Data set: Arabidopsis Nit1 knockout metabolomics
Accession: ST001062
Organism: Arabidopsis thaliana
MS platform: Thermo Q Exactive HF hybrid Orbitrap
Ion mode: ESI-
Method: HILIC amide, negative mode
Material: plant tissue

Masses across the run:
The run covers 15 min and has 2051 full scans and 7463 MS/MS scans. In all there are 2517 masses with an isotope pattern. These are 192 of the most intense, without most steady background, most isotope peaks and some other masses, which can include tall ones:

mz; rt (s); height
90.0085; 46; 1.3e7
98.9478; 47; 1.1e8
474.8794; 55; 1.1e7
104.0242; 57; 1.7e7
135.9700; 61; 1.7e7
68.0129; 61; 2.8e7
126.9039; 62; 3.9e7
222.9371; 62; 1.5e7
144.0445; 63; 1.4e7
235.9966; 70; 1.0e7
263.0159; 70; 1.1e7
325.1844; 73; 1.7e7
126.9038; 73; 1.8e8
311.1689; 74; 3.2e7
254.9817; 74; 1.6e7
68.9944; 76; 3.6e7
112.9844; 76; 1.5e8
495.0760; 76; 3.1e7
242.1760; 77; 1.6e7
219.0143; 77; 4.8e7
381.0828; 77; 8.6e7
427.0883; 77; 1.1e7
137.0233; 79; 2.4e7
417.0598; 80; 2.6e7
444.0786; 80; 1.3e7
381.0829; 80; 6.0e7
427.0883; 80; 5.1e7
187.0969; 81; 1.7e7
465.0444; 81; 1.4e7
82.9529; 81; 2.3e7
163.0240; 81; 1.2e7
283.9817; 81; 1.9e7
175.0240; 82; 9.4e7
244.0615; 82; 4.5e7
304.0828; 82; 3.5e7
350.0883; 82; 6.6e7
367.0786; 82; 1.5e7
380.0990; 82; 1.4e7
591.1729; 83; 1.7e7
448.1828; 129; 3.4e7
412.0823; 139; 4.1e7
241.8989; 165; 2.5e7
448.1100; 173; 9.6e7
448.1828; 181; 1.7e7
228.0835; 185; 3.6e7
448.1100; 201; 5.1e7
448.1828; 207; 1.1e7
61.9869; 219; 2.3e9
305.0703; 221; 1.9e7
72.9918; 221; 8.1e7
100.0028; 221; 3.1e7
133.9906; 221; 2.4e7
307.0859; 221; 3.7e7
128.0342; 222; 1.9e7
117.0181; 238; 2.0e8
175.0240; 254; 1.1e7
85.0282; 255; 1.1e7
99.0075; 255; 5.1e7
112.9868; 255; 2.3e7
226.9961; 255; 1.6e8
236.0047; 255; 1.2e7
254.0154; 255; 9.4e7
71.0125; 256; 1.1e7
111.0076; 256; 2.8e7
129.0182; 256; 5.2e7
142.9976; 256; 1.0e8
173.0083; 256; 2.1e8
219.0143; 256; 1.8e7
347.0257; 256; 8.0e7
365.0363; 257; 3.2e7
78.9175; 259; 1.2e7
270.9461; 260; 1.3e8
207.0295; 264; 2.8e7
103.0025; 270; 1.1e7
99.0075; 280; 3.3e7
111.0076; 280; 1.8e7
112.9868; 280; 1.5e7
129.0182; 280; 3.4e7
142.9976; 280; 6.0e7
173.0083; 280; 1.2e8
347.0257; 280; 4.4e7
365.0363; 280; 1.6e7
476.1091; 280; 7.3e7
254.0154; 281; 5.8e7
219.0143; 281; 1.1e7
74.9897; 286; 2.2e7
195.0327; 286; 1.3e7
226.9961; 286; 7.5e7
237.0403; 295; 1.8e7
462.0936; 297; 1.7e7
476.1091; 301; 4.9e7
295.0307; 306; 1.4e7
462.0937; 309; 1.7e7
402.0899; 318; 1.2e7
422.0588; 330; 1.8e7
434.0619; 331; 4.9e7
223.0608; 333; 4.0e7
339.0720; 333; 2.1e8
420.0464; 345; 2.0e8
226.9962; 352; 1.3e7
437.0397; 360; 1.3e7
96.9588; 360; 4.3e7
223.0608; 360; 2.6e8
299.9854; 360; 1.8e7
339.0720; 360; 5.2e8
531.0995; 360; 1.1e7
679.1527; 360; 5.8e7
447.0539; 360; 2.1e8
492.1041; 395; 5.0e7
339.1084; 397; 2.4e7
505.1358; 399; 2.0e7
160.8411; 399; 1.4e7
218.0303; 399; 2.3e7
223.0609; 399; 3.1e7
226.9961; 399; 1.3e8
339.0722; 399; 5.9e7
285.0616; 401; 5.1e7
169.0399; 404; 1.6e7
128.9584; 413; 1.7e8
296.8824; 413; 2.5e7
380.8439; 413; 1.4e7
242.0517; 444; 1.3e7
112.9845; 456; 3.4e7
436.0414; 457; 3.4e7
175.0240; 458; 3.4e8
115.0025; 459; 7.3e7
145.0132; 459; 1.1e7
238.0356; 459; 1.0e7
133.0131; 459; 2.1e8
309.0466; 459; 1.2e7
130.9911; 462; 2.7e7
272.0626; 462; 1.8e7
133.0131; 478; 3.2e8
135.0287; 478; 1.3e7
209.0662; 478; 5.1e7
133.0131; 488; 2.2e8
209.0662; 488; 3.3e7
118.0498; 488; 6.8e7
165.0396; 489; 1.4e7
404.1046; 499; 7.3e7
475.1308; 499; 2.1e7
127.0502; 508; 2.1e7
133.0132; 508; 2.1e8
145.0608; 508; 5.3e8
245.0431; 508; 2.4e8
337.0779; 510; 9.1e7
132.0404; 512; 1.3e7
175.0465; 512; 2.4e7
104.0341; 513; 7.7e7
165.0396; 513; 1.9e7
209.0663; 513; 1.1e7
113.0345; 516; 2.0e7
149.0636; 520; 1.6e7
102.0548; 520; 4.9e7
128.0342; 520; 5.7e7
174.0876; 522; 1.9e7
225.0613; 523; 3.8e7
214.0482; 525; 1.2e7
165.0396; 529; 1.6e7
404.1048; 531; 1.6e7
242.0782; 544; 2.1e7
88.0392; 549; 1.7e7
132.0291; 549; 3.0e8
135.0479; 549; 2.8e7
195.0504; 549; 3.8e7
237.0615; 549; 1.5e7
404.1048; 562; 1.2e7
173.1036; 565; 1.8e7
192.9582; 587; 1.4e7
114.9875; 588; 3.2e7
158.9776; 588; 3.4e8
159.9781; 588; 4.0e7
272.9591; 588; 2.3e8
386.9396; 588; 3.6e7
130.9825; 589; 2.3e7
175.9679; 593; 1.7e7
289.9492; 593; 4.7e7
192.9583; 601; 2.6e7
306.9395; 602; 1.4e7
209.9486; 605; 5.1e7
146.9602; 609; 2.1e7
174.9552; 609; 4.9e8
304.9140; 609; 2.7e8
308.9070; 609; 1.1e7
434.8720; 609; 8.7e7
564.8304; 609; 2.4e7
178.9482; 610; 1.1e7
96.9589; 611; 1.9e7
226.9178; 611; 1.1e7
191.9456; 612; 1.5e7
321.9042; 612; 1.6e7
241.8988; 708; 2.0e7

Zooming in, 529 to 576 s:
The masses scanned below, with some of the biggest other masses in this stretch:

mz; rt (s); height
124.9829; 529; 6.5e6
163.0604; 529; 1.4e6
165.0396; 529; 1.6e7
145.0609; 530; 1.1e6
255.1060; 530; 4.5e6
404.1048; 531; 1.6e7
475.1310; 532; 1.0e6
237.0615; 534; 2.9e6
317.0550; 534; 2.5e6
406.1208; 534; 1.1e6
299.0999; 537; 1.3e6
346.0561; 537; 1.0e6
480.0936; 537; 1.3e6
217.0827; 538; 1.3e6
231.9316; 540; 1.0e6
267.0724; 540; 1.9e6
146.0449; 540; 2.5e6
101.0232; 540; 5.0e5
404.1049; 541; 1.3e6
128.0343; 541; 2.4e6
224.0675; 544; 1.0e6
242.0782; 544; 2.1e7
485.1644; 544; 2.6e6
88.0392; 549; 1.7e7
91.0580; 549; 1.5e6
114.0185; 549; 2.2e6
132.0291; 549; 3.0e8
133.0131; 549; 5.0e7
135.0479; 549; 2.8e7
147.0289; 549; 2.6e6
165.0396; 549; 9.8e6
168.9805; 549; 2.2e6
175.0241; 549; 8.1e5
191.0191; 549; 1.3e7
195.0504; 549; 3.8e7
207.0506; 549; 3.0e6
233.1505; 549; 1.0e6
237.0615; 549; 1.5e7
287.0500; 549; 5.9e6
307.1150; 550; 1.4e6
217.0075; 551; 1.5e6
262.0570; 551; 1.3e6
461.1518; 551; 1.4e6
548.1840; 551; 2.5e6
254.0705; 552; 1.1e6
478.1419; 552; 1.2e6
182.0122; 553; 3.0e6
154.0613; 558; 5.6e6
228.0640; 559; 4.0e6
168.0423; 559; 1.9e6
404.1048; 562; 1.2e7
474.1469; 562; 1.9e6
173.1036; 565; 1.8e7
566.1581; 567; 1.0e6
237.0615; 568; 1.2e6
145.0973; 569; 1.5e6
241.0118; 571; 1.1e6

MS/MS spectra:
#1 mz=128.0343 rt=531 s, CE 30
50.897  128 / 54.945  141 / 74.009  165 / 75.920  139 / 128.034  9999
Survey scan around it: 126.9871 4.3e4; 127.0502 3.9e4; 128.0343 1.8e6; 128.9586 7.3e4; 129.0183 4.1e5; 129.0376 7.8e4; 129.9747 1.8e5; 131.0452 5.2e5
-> Ion formula C5H6NO3-; adduct and structure open. A better scan would help confirm this.

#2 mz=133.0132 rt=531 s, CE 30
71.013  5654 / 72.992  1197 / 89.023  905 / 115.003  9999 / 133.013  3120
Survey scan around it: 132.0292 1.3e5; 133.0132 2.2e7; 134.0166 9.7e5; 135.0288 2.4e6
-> Ion formula C4H5O5-; adduct and structure open.
Annotated peaks:
71.013 = C3H3O2- (loss of CH2O3)
72.992 = C2HO3- (loss of C2H4O2)
89.023 = C3H5O3- (loss of CO2)
115.003 = C4H3O4- (loss of H2O)
133.013 = C4H5O5- (precursor)

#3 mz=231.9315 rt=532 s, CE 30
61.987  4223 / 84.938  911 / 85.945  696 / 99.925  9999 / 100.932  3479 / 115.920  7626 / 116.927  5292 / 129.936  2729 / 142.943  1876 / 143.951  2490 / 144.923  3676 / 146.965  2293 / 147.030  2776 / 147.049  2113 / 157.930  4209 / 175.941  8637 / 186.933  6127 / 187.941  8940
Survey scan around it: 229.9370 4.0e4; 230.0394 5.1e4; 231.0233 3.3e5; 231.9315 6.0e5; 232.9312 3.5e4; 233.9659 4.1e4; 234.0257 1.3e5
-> Reads as inorganic or metal-containing ion.

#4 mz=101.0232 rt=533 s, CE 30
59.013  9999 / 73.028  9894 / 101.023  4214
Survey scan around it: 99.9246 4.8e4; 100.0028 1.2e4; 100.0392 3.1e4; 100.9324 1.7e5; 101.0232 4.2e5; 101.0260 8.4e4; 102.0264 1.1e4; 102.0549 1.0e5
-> Ion formula C4H5O3-; adduct and structure open.
Annotated peaks:
59.013 = C2H3O2- (loss of C2H2O)
73.028 = C3H5O2- (loss of CO)
101.023 = C4H5O3- (precursor)

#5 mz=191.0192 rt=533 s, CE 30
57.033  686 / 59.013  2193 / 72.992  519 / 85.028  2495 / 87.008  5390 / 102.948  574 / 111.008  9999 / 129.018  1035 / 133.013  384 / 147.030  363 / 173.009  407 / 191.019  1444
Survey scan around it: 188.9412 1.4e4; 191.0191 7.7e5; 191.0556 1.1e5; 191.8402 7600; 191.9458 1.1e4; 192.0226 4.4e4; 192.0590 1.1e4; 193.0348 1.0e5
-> Ion C6H7O7-, likely [M-H]- of C6H8O7; structure open.
Annotated peaks:
57.033 = C3H5O-
59.013 = C2H3O2-
72.992 = C2HO3-
85.028 = C4H5O2-
87.008 = C3H3O3-
111.008 = C5H3O3- (loss of CH4O4)
129.018 = C5H5O4- (loss of CH2O3)
173.009 = C6H5O6- (loss of H2O)
191.019 = C6H7O7- (precursor)
Chance of each structure for C6H8O7 [M-H]-:
Citric acid, O=C(O)CC(O)(CC(=O)O)C(=O)O: 0.44
Isocitric acid, O=C(O)CC(C(=O)O)C(O)C(=O)O: 0.08
2,3,4,5-tetrahydroxy-6-oxohex-2-enoic acid, O=CC(O)C(O)C(O)=C(O)C(=O)O: 0.07
something else: 0.41

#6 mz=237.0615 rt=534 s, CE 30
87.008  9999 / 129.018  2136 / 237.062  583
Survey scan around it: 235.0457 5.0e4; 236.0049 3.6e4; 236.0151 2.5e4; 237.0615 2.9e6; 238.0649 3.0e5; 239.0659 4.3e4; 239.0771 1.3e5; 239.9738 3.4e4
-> Ion formula C8H13O8-; adduct and structure open. Possibly formed in the source.
Annotated peaks:
87.008 = C3H3O3-
129.018 = C5H5O4-
237.062 = C8H13O8- (precursor)

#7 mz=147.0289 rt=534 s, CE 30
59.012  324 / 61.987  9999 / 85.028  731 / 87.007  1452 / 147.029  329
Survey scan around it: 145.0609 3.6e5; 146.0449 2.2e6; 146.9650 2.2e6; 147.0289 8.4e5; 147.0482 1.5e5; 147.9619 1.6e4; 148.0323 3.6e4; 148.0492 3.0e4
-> Ion formula C5H7O5-; adduct and structure open. A better scan would help confirm this. Some main peaks are unassigned, so the spectrum may be mixed. The spectrum may be mixed.

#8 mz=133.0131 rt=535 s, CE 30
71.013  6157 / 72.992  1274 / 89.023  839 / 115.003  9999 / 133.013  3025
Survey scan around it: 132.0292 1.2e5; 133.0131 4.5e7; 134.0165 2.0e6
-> Ion formula C4H5O5-; adduct and structure open.
Annotated peaks:
71.013 = C3H3O2- (loss of CH2O3)
72.992 = C2HO3- (loss of C2H4O2)
89.023 = C3H5O3- (loss of CO2)
115.003 = C4H3O4- (loss of H2O)
133.013 = C4H5O5- (precursor)

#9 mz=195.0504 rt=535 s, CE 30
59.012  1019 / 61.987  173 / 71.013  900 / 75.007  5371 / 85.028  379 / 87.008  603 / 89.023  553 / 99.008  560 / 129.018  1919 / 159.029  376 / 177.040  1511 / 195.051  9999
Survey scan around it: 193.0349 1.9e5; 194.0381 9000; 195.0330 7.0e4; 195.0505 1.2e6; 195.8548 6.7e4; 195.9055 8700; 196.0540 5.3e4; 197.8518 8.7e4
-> Tentative: Gluconic acid (C6H12O7, [M-H]-), O=C(O)C(O)C(O)C(O)C(O)CO, or a close isomer. Compound class: Organic oxygen compounds > Organooxygen compounds.
Annotated peaks:
59.012 = C2H3O2-
71.013 = C3H3O2-
75.007 = C2H3O3-
85.028 = C4H5O2-
87.008 = C3H3O3-
89.023 = C3H5O3-
99.008 = C4H3O3-
129.018 = C5H5O4-
159.029 = C6H7O5- (loss of 2 H2O)
177.040 = C6H9O6- (loss of H2O)
195.051 = C6H11O7- (precursor)

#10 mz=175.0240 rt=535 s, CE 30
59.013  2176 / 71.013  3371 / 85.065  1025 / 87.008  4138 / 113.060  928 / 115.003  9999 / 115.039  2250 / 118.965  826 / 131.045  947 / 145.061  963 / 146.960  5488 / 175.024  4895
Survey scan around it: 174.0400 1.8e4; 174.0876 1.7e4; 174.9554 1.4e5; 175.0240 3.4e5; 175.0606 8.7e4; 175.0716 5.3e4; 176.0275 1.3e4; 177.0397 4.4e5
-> Ion formula C6H7O6-; adduct and structure open.
Annotated peaks:
59.013 = C2H3O2-
71.013 = C3H3O2-
87.008 = C3H3O3- (loss of C3H4O3)
115.003 = C4H3O4- (loss of C2H4O2)
175.024 = C6H7O6- (precursor)

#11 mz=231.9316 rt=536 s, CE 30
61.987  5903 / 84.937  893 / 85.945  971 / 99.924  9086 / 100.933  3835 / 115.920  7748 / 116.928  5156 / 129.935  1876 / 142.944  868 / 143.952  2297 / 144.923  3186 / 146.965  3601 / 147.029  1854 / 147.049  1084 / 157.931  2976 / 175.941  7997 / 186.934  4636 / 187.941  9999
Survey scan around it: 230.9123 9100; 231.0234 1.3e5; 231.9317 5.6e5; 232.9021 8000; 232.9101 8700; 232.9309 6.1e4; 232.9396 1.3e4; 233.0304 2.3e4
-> Reads as inorganic or metal-containing ion.

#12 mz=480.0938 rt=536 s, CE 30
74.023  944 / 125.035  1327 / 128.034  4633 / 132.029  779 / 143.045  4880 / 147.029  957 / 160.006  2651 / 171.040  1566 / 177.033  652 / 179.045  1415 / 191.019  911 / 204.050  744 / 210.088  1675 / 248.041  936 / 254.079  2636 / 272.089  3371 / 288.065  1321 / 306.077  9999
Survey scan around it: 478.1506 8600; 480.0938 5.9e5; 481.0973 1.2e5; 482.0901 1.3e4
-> Ion C16H22N3O12S-, likely [M-H]- of C16H23N3O12S; structure open. Likely class: Carboxylic acids and derivatives.
Annotated peaks:
74.023 = C2H4NO2-
125.035 = C5H5N2O2-
128.034 = C5H6NO3-
132.029 = C4H6NO4-
143.045 = C5H7N2O3-
147.029 = C5H7O5-
160.006 = C5H6NO3S-
171.040 = C6H7N2O4-
179.045 = C8H7N2O3-
191.019 = C6H7O7-
204.050 = C7H10NO6-
248.041 = C5H14NO8S-
Chance of each structure for C16H23N3O12S [M-H]-:
NC(CCC(=O)NC(CSC(C(=O)O)C(CC(=O)O)C(=O)O)C(=O)NCC(=O)O)C(=O)O (in silico): 0.15
NC(CCC(=O)O)C(=O)NC(CSC(C(=O)O)C(CC(=O)O)C(=O)O)C(=O)NCC(=O)O: 0.05
something else: 0.80

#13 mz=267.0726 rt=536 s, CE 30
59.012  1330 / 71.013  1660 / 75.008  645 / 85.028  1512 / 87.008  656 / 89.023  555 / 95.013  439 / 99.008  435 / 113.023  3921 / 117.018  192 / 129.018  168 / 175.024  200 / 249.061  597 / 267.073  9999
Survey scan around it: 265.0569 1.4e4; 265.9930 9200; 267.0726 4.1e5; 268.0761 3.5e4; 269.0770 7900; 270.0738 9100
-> Tentative formulas, best first: C9H15O9- 0.62; C10H11N4O5- 0.31. If C9H15O9-: fragment formulas: 249.061 C9H13O8-, 175.024 C6H7O6-, 129.018 C5H5O4-, 117.018 C4H5O4-, 113.023 C5H5O3-, 99.008 C4H3O3-, 95.013 C5H3O2-, 89.023 C3H5O3-, 87.008 C3H3O3-, 85.028 C4H5O2-, 75.008 C2H3O3-, 71.013 C3H3O2-, 59.012 C2H3O2-. Precursor loses H2O to 249.061, C6H12O6 to 87.008.

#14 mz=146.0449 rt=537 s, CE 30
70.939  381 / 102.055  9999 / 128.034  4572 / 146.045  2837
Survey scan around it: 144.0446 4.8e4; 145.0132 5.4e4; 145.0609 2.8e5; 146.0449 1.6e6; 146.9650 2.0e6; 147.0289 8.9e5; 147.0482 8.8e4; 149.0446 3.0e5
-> Ion C5H8NO4-, likely [M-H]- of C5H9NO4; structure open.
Annotated peaks:
102.055 = C4H8NO2- (loss of CO2)
128.034 = C5H6NO3- (loss of H2O)
146.045 = C5H8NO4- (precursor)
Chance of each structure for C5H9NO4 [M-H]-:
glutamic acid, NC(CCC(=O)O)C(=O)O: 0.44
threo-beta-Methylaspartic acid, CC(C(=O)O)C(N)C(=O)O: 0.11
3-Aminopentanedioic acid, NC(CC(=O)O)CC(=O)O: 0.05
something else: 0.40

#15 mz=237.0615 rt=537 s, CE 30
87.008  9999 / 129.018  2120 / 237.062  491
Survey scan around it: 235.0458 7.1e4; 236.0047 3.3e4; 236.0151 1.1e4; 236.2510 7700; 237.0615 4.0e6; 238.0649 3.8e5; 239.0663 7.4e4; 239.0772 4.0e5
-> Ion formula C8H13O8-; adduct and structure open. Possibly formed in the source.
Annotated peaks:
87.008 = C3H3O3-
129.018 = C5H5O4-
237.062 = C8H13O8- (precursor)

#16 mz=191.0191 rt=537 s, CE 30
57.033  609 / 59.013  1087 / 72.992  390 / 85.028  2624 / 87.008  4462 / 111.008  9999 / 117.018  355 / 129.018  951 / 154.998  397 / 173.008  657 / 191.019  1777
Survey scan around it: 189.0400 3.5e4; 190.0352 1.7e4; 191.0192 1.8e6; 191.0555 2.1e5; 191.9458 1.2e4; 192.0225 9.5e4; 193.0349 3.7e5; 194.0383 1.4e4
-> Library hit: Citric acid; C6H8O7; [M-H]-; O=C(O)CC(O)(CC(=O)O)C(=O)O.
Annotated peaks:
57.033 = C3H5O-
85.028 = C4H5O2-
87.008 = C3H3O3-
111.008 = C5H3O3- (loss of CH4O4)
129.018 = C5H5O4- (loss of CH2O3)
173.008 = C6H5O6- (loss of H2O)
191.019 = C6H7O7- (precursor)

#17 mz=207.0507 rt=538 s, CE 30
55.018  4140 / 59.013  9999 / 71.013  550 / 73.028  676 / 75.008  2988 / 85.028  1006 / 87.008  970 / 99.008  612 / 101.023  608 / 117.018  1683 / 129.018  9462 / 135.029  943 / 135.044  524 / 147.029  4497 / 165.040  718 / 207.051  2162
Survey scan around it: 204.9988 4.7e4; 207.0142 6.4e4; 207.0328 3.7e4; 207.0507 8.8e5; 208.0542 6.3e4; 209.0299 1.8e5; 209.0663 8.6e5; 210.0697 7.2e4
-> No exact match. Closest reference: Ribono-1,4-lactone, O=C1OC(CO)C(O)C1O ([M+HCOO]- 193.0354), shifted by +14.0157 (+CH2). (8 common, 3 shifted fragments) Ion C7H11O7-, neutral C6H10O5. The scaffold is a hypothesis.
Annotated peaks:
59.013 = C2H3O2-
71.013 = C3H3O2-
73.028 = C3H5O2-
75.008 = C2H3O3-
85.028 = C4H5O2-
99.008 = C4H3O3-
101.023 = C4H5O3-
129.018 = C5H5O4- (loss of C2H6O3)
147.029 = C5H7O5- (loss of C2H4O2)
207.051 = C7H11O7- (precursor)

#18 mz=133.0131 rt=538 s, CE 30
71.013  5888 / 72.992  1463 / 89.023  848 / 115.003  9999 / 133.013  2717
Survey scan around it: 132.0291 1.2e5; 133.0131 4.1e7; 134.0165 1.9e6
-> Ion formula C4H5O5-; adduct and structure open.
Annotated peaks:
71.013 = C3H3O2- (loss of CH2O3)
72.992 = C2HO3- (loss of C2H4O2)
89.023 = C3H5O3- (loss of CO2)
115.003 = C4H3O4- (loss of H2O)
133.013 = C4H5O5- (precursor)

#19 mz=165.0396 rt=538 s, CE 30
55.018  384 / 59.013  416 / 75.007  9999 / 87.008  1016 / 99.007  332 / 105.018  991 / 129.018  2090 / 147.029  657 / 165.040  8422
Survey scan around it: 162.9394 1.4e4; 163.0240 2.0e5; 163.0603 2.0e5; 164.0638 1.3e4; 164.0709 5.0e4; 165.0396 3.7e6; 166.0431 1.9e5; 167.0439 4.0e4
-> Ion formula C5H9O6-; adduct and structure open.
Annotated peaks:
59.013 = C2H3O2-
75.007 = C2H3O3- (loss of C3H6O3)
87.008 = C3H3O3- (loss of C2H6O3)
105.018 = C3H5O4- (loss of C2H4O2)
129.018 = C5H5O4- (loss of 2 H2O)
147.029 = C5H7O5- (loss of H2O)
165.040 = C5H9O6- (precursor)

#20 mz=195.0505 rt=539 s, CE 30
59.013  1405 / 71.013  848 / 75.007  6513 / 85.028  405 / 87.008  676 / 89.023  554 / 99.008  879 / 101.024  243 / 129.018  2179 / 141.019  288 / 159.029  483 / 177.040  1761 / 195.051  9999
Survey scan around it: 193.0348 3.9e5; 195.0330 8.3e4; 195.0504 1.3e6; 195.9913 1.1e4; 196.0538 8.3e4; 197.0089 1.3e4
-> Formula C6H12O7, ion [M-H]-. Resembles Gluconic acid (O=C(O)C(O)C(O)C(O)C(O)CO) but not peak for peak; possibly an isomer. Isomers are not excluded. Belongs to Organooxygen compounds.
Annotated peaks:
59.013 = C2H3O2-
71.013 = C3H3O2-
75.007 = C2H3O3-
85.028 = C4H5O2-
87.008 = C3H3O3-
89.023 = C3H5O3-
99.008 = C4H3O3-
129.018 = C5H5O4-
159.029 = C6H7O5- (loss of 2 H2O)
177.040 = C6H9O6- (loss of H2O)
195.051 = C6H11O7- (precursor)

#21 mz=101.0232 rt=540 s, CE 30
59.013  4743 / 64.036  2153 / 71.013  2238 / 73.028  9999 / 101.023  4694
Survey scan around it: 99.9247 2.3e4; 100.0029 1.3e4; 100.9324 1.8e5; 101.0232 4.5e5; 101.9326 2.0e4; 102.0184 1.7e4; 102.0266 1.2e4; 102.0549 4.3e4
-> Ion formula C4H5O3-; adduct and structure open.
Annotated peaks:
59.013 = C2H3O2- (loss of C2H2O)
71.013 = C3H3O2- (loss of CH2O)
73.028 = C3H5O2- (loss of CO)
101.023 = C4H5O3- (precursor)

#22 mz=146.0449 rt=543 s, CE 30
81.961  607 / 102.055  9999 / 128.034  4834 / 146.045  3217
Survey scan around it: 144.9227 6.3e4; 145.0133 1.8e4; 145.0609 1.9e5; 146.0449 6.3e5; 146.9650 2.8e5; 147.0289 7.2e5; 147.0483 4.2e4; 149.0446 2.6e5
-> Ion C5H8NO4-, likely [M-H]- of C5H9NO4; structure open.
Annotated peaks:
102.055 = C4H8NO2- (loss of CO2)
128.034 = C5H6NO3- (loss of H2O)
146.045 = C5H8NO4- (precursor)
Chance of each structure for C5H9NO4 [M-H]-:
glutamic acid, NC(CCC(=O)O)C(=O)O: 0.44
threo-beta-Methylaspartic acid, CC(C(=O)O)C(N)C(=O)O: 0.10
3-Aminopentanedioic acid, NC(CC(=O)O)CC(=O)O: 0.07
something else: 0.39

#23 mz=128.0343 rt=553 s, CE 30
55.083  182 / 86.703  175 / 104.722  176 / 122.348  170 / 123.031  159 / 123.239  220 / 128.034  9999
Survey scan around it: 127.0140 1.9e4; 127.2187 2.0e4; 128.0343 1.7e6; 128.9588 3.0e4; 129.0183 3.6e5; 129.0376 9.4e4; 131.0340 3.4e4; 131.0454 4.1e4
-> Ion formula C5H6NO3-; adduct and structure open. A better scan would help confirm this.

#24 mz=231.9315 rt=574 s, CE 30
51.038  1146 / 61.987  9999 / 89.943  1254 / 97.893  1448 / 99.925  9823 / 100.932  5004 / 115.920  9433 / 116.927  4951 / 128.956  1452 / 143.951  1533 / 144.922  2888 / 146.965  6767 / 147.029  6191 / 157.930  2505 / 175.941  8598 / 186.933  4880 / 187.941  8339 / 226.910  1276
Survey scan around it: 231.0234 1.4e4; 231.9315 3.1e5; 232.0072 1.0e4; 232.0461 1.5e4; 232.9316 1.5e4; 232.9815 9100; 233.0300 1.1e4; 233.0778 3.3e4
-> Reads as inorganic or metal-containing ion.

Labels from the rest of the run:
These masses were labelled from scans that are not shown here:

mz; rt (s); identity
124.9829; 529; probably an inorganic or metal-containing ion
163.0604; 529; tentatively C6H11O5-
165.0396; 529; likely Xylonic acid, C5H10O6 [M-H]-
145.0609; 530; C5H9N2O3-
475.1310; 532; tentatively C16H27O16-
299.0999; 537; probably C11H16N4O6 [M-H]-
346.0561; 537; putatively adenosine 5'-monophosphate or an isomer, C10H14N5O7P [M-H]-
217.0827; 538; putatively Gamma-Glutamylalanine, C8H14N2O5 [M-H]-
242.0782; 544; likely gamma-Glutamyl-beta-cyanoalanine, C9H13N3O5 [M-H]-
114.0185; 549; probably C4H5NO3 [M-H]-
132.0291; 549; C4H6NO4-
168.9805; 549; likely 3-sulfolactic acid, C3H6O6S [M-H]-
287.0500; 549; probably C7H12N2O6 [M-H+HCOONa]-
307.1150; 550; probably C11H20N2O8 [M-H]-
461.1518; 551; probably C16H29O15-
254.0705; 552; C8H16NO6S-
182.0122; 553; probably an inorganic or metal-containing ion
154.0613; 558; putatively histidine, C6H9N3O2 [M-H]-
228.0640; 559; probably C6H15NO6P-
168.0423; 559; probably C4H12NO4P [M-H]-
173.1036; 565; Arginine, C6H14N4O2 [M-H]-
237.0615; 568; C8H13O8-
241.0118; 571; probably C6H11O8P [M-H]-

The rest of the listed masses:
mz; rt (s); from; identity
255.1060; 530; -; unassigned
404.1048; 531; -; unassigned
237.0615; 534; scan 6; C8H13O8-
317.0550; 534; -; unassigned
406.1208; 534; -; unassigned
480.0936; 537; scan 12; probably C16H23N3O12S [M-H]-
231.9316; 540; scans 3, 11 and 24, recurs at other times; probably an inorganic or metal-containing ion (perhaps background, or a peak's tail)
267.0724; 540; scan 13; unassigned
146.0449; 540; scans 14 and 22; probably C5H9NO4 [M-H]-
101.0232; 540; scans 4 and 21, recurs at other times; C4H5O3- (perhaps background, or a peak's tail)
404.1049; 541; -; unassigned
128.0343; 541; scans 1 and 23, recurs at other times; probably C5H6NO3- (perhaps background, or a peak's tail)
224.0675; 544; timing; probably [M-H-H2O]- of the molecule that gives 242.0782 (likely gamma-Glutamyl-beta-cyanoalanine)
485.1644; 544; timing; probably [2M-H]- of the molecule that gives 242.0782 (likely gamma-Glutamyl-beta-cyanoalanine)
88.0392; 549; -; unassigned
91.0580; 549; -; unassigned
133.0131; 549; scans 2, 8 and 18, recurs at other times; C4H5O5- (perhaps background, or a peak's tail)
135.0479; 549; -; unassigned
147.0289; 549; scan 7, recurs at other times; probably C5H7O5- (the spectrum may be mixed) (perhaps background, or a peak's tail)
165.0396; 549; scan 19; C5H9O6-
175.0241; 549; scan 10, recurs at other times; C6H7O6- (perhaps background, or a peak's tail)
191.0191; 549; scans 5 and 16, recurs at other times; putatively Citric acid, C6H8O7 [M-H]- (perhaps background, or a peak's tail)
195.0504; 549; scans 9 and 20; tentatively Gluconic acid or an isomer, C6H12O7 [M-H]-
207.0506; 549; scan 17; probably C6H10O5 [M+HCOO]-
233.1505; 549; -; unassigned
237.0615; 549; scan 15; C8H13O8-
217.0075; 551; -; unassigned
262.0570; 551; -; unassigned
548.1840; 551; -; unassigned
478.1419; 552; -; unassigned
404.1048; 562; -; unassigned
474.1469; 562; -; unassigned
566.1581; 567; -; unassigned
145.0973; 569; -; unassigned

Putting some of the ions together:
- At 544 s, 3 masses probably come from one molecule, likely gamma-Glutamyl-beta-cyanoalanine (C9H13N3O5): 242.0782 [M-H]-, 224.0675 [M-H-H2O]- and 485.1644 [2M-H]-.